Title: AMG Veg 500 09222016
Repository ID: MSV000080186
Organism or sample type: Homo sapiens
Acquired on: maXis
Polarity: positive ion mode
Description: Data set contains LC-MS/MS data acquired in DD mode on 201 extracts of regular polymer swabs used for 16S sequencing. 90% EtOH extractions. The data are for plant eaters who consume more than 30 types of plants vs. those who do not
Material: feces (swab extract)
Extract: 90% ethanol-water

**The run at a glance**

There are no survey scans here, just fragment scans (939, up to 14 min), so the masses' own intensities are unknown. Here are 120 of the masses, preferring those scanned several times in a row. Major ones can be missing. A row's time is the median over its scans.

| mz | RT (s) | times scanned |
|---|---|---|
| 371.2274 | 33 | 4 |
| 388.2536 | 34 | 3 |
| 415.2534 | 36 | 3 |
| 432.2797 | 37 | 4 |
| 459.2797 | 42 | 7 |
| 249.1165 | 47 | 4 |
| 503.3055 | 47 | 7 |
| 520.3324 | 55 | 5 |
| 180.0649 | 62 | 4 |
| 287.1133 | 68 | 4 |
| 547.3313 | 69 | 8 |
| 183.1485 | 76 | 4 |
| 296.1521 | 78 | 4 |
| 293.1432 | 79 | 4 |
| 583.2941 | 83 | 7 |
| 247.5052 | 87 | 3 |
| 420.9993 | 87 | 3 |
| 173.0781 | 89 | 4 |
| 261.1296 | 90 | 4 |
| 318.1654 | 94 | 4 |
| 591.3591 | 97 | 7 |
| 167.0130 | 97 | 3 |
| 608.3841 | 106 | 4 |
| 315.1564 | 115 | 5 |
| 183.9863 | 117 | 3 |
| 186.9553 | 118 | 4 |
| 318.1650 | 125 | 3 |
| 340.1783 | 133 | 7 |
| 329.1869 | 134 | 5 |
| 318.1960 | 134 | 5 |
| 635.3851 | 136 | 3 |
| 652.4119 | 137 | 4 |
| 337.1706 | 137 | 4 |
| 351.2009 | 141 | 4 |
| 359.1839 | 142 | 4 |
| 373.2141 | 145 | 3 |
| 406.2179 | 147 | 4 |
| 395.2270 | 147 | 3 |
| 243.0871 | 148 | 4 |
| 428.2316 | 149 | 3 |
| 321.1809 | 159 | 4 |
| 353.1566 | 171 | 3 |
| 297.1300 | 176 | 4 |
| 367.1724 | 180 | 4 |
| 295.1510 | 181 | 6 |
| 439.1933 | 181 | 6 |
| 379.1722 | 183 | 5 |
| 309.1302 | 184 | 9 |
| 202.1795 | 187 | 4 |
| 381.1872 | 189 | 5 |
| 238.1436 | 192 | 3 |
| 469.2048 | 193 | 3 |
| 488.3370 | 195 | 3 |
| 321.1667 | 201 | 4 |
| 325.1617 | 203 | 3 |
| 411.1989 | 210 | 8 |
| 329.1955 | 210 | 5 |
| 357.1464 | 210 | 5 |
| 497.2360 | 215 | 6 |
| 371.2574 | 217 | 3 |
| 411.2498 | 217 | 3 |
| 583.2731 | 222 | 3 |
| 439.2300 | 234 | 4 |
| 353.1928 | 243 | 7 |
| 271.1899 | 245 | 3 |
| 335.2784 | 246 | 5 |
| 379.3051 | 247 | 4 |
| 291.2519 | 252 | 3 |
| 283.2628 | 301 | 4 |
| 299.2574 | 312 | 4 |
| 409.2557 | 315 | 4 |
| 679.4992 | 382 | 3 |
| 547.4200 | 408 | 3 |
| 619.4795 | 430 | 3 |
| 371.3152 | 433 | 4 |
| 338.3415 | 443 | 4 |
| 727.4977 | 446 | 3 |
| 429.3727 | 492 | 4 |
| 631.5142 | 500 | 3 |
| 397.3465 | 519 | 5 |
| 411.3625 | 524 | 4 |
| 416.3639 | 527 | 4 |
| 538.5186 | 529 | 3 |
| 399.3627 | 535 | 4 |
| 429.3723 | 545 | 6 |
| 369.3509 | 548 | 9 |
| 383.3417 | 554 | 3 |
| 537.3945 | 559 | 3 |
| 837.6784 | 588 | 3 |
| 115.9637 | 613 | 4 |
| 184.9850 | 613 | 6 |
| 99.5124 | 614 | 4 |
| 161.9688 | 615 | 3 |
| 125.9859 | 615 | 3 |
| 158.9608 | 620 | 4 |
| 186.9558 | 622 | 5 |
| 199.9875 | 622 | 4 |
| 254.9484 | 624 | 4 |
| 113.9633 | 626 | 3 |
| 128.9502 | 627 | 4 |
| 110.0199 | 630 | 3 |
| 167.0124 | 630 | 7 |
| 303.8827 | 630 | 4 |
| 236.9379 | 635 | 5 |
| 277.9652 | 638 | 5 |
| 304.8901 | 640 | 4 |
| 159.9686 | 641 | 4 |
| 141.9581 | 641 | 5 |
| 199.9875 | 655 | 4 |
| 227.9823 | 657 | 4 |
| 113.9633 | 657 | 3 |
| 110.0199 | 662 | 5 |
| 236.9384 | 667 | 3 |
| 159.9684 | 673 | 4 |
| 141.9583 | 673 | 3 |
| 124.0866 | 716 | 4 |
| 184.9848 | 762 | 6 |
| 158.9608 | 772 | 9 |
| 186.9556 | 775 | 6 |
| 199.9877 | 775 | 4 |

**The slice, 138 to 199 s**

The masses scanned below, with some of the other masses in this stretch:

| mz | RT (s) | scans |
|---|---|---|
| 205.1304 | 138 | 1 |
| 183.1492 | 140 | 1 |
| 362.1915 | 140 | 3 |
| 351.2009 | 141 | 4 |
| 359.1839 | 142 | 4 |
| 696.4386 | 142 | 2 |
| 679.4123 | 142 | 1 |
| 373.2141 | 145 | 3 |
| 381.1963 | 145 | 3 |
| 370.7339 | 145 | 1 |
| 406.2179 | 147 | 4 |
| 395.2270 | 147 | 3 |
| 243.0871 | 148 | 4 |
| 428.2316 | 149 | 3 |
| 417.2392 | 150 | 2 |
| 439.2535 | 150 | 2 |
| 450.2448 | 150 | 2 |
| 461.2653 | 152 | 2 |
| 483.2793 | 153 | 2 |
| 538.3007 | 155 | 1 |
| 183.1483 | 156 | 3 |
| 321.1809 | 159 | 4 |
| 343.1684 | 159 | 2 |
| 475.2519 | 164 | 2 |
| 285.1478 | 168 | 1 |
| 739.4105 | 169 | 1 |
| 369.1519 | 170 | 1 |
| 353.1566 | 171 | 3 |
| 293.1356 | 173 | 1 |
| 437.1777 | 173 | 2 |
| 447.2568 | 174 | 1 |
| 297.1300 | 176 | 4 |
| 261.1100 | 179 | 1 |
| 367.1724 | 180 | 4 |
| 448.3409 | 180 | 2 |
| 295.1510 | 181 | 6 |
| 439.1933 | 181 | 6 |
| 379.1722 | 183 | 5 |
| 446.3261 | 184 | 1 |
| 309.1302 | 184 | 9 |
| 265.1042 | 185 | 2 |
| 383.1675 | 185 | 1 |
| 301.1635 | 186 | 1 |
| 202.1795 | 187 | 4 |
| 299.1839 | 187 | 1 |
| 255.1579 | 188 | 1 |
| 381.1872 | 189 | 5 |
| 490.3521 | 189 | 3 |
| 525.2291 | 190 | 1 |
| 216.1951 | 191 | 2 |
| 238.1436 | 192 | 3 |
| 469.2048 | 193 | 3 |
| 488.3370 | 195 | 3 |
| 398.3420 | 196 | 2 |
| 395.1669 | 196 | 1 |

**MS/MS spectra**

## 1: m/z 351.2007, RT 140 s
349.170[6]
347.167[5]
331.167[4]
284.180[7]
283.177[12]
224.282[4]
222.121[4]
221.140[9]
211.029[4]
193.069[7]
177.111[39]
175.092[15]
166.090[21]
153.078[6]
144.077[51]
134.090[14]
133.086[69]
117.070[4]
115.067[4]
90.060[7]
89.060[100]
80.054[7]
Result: Ion formula probably C16H31O8+. A better scan would help confirm this. Estimated probability 0.72.
Assigned peaks:
m/z 89.060 C4H9O2+
m/z 117.070 C9H9+
m/z 133.086 C6H13O3+
m/z 177.111 C8H17O4+

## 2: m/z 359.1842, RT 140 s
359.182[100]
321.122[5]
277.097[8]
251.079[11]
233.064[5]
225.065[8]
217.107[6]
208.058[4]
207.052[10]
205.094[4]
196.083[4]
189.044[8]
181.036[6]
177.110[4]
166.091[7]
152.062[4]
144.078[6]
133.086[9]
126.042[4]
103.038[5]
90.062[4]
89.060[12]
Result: By mass alone: 133.086 C6H13O3+, 103.038 C4H7O3+, 89.060 C4H9O2+. Possible markers: 133.086 (polyethylene glycol unit), 89.060 (polyethylene glycol unit).

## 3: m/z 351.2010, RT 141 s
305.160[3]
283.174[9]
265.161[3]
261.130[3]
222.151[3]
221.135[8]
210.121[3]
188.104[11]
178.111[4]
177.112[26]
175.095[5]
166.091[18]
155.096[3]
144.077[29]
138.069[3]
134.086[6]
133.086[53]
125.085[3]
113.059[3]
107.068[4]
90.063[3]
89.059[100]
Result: By mass alone: 133.086 C6H13O3+, 89.059 C4H9O2+. Possible markers: 133.086 (polyethylene glycol unit), 89.059 (polyethylene glycol unit). Tentative formulas, best first: C16H31O8+ 0.44.

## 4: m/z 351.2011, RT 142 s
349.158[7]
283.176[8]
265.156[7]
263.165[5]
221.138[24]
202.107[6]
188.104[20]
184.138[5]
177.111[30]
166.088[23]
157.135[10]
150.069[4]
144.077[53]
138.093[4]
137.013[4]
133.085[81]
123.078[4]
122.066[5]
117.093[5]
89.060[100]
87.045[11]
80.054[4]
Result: Ion formula probably C16H31O8+. Estimated probability 0.53.
Assigned peaks:
m/z 89.060 C4H9O2+
m/z 133.085 C6H13O3+
m/z 177.111 C8H17O4+
m/z 221.138 C10H21O5+

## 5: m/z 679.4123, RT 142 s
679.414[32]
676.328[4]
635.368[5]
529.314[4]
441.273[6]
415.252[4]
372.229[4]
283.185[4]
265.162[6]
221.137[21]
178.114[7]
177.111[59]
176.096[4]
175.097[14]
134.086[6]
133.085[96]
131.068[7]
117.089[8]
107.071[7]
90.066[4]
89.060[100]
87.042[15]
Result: Tentatively HO-PEG15-OH, OCCOCCOCCOCCOCCOCCOCCOCCOCCOCCOCCOCCOCCOCCOCCO (C30H62O16, [M+H]+). A better scan would help confirm this. Estimated probability 0.69.
Ranked candidates for C30H62O16 [M+H]+:
HO-PEG15-OH, OCCOCCOCCOCCOCCOCCOCCOCCOCCOCCOCCOCCOCCOCCOCCO 0.69
something else 0.31
Assigned peaks:
m/z 89.060 C4H9O2+
m/z 133.085 C6H13O3+
m/z 175.097 C8H15O4+
m/z 177.111 C8H17O4+
m/z 415.252 C18H39O10+
m/z 679.414 C30H63O16+ (precursor)

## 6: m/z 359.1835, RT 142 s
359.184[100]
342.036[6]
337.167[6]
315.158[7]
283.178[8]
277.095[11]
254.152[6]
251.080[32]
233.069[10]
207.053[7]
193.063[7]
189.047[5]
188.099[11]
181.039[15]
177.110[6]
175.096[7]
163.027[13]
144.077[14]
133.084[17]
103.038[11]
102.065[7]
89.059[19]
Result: By mass alone: 144.077 C5H10N3O2+, 103.038 C4H7O3+, 89.059 C4H9O2+. Possible markers: 89.059 (polyethylene glycol unit).

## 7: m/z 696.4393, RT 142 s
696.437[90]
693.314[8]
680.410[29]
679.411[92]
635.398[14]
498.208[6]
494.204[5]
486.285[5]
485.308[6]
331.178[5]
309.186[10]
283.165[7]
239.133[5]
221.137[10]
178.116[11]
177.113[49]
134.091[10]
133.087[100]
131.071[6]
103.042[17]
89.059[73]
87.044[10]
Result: Elutes with scan 5, and together they fit one molecule, C30H62O16, as [M+H]+ there and [M+NH4]+ here. From this scan alone: Losses from the precursor: NH3 to 679.411. By mass alone: 89.059 C4H9O2+, 87.044 C4H7O2+. Possible markers: 89.059 (polyethylene glycol unit).

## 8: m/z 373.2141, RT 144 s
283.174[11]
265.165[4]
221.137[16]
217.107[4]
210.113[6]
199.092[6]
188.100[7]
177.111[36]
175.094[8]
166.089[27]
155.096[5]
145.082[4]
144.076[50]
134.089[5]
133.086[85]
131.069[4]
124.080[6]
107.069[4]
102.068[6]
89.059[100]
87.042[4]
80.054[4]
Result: Likely magnesium adduct ion: MgC11H33N4O8+. Estimated probability 0.58.

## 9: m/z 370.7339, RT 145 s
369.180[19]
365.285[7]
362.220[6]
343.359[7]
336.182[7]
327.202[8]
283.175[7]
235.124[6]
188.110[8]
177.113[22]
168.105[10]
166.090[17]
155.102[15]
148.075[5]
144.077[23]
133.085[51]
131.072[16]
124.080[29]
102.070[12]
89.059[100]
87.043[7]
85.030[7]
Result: By mass alone: 89.059 C4H9O2+, 87.043 C4H7O2+. Possible markers: 89.059 (polyethylene glycol unit).

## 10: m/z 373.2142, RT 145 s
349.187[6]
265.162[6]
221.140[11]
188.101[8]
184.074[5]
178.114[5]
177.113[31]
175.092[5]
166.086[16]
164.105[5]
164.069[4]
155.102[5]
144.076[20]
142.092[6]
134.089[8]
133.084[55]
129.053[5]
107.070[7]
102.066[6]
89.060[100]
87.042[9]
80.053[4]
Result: Likely magnesium adduct ion: MgC11H33N4O8+. Estimated probability 0.58.

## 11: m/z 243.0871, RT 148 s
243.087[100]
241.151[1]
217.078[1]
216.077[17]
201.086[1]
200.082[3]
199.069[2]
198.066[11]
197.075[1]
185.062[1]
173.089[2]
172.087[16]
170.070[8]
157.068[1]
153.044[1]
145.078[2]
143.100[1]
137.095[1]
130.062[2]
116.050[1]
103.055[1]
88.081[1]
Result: Putatively lumichrome (C12H10N4O2, [M+H]+): Cc1cc2nc3[nH]c(=O)[nH]c(=O)c3nc2cc1C. (Organoheterocyclic compounds > Pteridines and derivatives).
Assigned peaks:
m/z 103.055 C8H7+
m/z 170.070 C10H8N3+ (C2H3NO2 lost)
m/z 172.087 C10H10N3+ (C2HNO2 lost)
m/z 198.066 C11H8N3O+ (CH3NO lost)
m/z 216.077 C11H10N3O2+ (HCN lost)
m/z 243.087 C12H11N4O2+ (precursor)

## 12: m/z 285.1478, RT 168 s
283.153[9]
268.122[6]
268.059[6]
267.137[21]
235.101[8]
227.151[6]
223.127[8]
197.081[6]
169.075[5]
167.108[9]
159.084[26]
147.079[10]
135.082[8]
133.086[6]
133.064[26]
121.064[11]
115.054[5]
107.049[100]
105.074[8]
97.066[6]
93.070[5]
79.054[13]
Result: Composition C18H21O3+; not identified further. Estimated probability 1.00.
Assigned peaks:
m/z 79.054 C6H7+
m/z 93.070 C7H9+
m/z 107.049 C7H7O+
m/z 115.054 C9H7+
m/z 121.064 C8H9O+
m/z 133.064 C9H9O+
m/z 267.137 C18H19O2+ (H2O lost)

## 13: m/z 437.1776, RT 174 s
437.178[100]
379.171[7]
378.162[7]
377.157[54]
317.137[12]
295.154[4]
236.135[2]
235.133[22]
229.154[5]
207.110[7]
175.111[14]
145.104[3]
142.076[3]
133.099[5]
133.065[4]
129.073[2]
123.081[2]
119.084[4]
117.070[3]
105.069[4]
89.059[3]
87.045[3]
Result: Ion C20H30NaO9+, likely [M+Na]+ of C20H30O9; structure open. Estimated probability 0.95. Class: Carboxylic acids and derivatives.
Ranked candidates for C20H30O9 [M+Na]+:
C=C(CCOC(C)=O)CC1CC(OC(C)=O)C(OC(C)=O)C(CCOC(C)=O)O1 0.11
CC(=O)OC(C)CC(CC(CC1CC2CC(CC(=O)O2)O1)OC(C)=O)OC(C)=O (in silico) 0.09
CC(=O)OC(C)CC(CC(CC1CC(OC(C)=O)C=CO1)OC(C)=O)OC(C)=O (in silico) 0.05
C=CC(CC(COC(C)=O)OC(C)=O)OC(C=C)CC(COC(C)=O)OC(C)=O 0.04
something else 0.71
Assigned peaks:
m/z 89.059 C4H9O2+
m/z 105.069 C8H9+
m/z 117.070 C9H9+
m/z 119.084 C9H11+
m/z 123.081 C8H11O+
m/z 133.065 C9H9O+
m/z 175.111 C12H15O+
m/z 235.133 C14H19O3+
m/z 295.154 C16H23O5+
m/z 317.137 C18H21O5+
m/z 377.157 C18H26NaO7+ (C2H4O2 lost)
m/z 379.171 C18H28NaO7+ (C2H2O2 lost)
m/z 437.178 C20H30NaO9+ (precursor)

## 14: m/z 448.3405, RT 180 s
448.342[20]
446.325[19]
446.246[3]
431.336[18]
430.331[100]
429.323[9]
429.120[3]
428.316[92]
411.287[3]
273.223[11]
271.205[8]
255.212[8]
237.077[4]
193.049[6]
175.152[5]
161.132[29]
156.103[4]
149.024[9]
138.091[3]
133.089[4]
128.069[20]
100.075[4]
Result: Composition C27H46NO4+; not identified further. Estimated probability 1.00. Class: Steroids and steroid derivatives.
Assigned peaks:
m/z 100.075 C5H10NO+
m/z 128.069 C6H10NO2+
m/z 149.024 C8H5O3+
m/z 161.132 C12H17+
m/z 193.049 C10H9O4+
m/z 271.205 C19H27O+
m/z 430.331 C27H44NO3+ (H2O lost)
m/z 448.342 C27H46NO4+ (precursor)

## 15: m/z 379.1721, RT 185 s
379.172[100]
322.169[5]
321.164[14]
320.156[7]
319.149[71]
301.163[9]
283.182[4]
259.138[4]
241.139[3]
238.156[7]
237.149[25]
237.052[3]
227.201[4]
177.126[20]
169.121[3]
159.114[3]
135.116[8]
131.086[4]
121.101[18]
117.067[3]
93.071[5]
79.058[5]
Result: Ion formula probably C18H28NaO7+. A better scan would help confirm this.

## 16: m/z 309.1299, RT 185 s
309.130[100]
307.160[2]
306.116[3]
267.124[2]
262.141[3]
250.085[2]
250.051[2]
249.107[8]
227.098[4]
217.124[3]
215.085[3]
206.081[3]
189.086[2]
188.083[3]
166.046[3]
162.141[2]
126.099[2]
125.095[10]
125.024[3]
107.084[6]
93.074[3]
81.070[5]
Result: Ion formula probably C14H22NaO6+. A better scan would help confirm this.

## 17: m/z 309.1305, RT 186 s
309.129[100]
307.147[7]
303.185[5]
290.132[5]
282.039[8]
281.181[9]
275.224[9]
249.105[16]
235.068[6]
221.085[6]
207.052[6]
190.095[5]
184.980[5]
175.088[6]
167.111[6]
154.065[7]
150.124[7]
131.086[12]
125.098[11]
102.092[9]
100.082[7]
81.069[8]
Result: Ion formula probably C14H22NaO6+. A better scan would help confirm this.

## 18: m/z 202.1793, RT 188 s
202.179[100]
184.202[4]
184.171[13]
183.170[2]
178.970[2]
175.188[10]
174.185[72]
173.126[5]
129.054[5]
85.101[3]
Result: Ion C11H24NO2+, likely [M+H]+ of C11H23NO2; structure open. A better scan would help confirm this. Estimated probability 0.82.
Assigned peaks:
m/z 85.101 C6H13+
m/z 174.185 C10H24NO+ (CO lost)
m/z 202.179 C11H24NO2+ (precursor)

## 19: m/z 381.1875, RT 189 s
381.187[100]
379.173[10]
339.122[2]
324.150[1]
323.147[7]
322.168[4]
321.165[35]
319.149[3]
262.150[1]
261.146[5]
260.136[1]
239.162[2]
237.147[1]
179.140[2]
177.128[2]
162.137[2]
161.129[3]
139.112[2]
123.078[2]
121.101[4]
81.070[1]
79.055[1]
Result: Ion C18H30NaO7+, likely [M+Na]+ of C18H30O7; structure open.

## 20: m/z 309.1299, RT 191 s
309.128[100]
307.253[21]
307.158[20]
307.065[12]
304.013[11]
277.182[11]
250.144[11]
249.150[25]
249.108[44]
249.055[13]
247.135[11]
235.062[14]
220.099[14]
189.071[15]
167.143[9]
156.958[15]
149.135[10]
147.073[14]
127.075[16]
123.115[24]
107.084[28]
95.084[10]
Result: Losses from the precursor: C2H4O2 to 249.108. By mass alone: 127.075 C7H11O2+.

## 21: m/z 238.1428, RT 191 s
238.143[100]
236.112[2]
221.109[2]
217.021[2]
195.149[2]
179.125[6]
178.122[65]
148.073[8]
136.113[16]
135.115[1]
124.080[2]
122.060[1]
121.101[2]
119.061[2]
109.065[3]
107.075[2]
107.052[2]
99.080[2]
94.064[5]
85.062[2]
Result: Ion C13H20NO3+, likely [M+H]+ of C13H19NO3; structure open. A better scan would help confirm this. Estimated probability 0.83.
Assigned peaks:
m/z 94.064 C6H8N+
m/z 109.065 C7H9O+
m/z 178.122 C11H16NO+ (C2H4O2 lost)
m/z 238.143 C13H20NO3+ (precursor)

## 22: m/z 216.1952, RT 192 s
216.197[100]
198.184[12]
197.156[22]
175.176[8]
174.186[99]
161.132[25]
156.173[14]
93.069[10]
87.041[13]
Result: Losses from the precursor: H2O to 198.184, C2H2O to 174.186, C2H4O2 to 156.173.

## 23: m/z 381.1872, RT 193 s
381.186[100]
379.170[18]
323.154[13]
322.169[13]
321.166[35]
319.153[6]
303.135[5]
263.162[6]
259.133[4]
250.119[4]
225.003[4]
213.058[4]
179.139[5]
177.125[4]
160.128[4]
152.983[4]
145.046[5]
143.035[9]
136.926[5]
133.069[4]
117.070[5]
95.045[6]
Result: Ion formula probably C18H30NaO7+.

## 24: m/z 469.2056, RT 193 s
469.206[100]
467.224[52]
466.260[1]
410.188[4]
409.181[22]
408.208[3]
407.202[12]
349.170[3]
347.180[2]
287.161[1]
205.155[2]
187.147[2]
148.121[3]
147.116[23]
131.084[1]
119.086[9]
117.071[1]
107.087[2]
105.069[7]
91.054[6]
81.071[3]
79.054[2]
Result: By mass alone: 147.116 C11H15+, 119.086 C9H11+, 105.069 C8H9+, 91.054 C7H7+.

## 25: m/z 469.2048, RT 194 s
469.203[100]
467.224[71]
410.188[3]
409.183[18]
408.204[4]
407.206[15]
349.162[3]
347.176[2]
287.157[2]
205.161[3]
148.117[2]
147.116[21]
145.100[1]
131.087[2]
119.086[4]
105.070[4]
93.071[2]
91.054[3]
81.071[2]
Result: Ion formula probably C21H34NaO10+. Another ion of the same compound would help confirm this.

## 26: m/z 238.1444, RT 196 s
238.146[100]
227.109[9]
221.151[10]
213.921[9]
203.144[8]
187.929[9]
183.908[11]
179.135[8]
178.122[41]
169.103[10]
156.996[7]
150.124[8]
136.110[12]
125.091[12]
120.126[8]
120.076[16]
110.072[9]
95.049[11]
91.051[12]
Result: Losses from the precursor: C2H4O2 to 178.122. By mass alone: 95.049 C6H7O+.

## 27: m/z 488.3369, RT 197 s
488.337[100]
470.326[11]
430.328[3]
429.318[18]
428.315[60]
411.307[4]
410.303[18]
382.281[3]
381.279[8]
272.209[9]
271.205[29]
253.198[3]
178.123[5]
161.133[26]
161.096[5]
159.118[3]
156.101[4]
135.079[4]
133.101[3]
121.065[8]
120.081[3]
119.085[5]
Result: Ion C29H46NO5+, likely [M+H]+ of C29H45NO5; structure open. Estimated probability 0.95. Class: Steroids and steroid derivatives.
Assigned peaks:
m/z 119.085 C9H11+
m/z 120.081 C8H10N+
m/z 121.065 C8H9O+
m/z 133.101 C10H13+
m/z 135.079 C9H11O+
m/z 156.101 C8H14NO2+
m/z 161.096 C11H13O+
m/z 161.133 C12H17+
m/z 178.123 C11H16NO+
m/z 271.205 C19H27O+
m/z 381.279 C26H37O2+
m/z 410.303 C27H40NO2+ (C2H6O3 lost)
m/z 428.315 C27H42NO3+ (C2H4O2 lost)
m/z 470.326 C29H44NO4+ (H2O lost)
m/z 488.337 C29H46NO5+ (precursor)

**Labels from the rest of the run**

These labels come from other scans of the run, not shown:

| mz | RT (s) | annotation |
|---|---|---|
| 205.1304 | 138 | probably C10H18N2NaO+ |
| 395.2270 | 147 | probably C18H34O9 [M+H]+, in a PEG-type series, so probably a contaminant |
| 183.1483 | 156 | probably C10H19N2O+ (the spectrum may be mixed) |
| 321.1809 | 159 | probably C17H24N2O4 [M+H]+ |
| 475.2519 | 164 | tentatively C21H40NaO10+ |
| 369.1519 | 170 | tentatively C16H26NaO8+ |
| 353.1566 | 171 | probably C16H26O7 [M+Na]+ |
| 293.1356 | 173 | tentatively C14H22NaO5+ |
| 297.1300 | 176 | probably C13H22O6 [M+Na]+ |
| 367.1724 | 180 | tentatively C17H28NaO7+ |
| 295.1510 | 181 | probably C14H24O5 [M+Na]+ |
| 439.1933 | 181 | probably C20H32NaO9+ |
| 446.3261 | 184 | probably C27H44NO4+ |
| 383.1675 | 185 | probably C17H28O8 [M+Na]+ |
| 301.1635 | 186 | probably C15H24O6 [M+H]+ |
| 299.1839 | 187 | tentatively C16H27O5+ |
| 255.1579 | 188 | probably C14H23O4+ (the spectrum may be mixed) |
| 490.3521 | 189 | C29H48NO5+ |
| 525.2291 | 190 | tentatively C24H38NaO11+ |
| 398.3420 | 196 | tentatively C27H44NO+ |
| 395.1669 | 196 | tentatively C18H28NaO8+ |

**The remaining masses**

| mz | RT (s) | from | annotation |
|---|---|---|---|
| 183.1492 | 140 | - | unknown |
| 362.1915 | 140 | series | likely an ethoxylated polymer, in a series 44.026 Da apart in neutral mass |
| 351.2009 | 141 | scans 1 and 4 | tentatively C16H31O8+, in a PEG-type series, so probably a contaminant |
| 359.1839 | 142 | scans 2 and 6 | unknown |
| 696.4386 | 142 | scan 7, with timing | probably [M+NH4]+ of the molecule that gives 679.4123 (tentatively HO-PEG15-OH), usually a lab contaminant |
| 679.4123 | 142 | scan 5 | tentatively HO-PEG15-OH, C30H62O16 [M+H]+, usually a lab contaminant |
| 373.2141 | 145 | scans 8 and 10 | probably a magnesium adduct ion, in a PEG-type series, so probably a contaminant |
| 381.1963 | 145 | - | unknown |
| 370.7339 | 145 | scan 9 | unknown |
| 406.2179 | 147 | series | likely an ethoxylated polymer, in a series 44.026 Da apart in neutral mass |
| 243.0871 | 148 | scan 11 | putatively lumichrome, C12H10N4O2 [M+H]+ |
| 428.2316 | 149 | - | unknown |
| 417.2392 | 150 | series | likely an ethoxylated polymer, in a series 44.026 Da apart in neutral mass |
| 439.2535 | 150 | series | likely an ethoxylated polymer, in a series 44.026 Da apart in neutral mass |
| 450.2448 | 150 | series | likely an ethoxylated polymer, in a series 44.026 Da apart in neutral mass |
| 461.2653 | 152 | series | likely an ethoxylated polymer, in a series 44.026 Da apart in neutral mass |
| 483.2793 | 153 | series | likely an ethoxylated polymer, in a series 44.026 Da apart in neutral mass |
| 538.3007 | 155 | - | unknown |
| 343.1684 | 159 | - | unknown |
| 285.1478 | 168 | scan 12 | C18H21O3+ |
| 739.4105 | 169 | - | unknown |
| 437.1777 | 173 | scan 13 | probably C20H30O9 [M+Na]+ |
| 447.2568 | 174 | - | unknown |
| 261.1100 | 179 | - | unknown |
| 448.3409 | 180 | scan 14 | C27H46NO4+ |
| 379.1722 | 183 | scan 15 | tentatively C18H28NaO7+ |
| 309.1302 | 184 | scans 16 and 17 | tentatively C14H22NaO6+ |
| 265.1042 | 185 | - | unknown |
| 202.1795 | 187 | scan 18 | probably C11H23NO2 [M+H]+ |
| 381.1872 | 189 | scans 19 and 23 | probably C18H30O7 [M+Na]+ |
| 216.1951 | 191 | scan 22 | unknown |
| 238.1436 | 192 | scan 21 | probably C13H19NO3 [M+H]+ |
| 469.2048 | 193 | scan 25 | tentatively C21H34NaO10+ |
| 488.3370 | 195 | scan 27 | probably C29H45NO5 [M+H]+ |

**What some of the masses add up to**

- At 142 s, 2 masses probably come from one molecule, tentatively HO-PEG15-OH (C30H62O16), usually a lab contaminant: 679.4123 [M+H]+ and 696.4386 [M+NH4]+.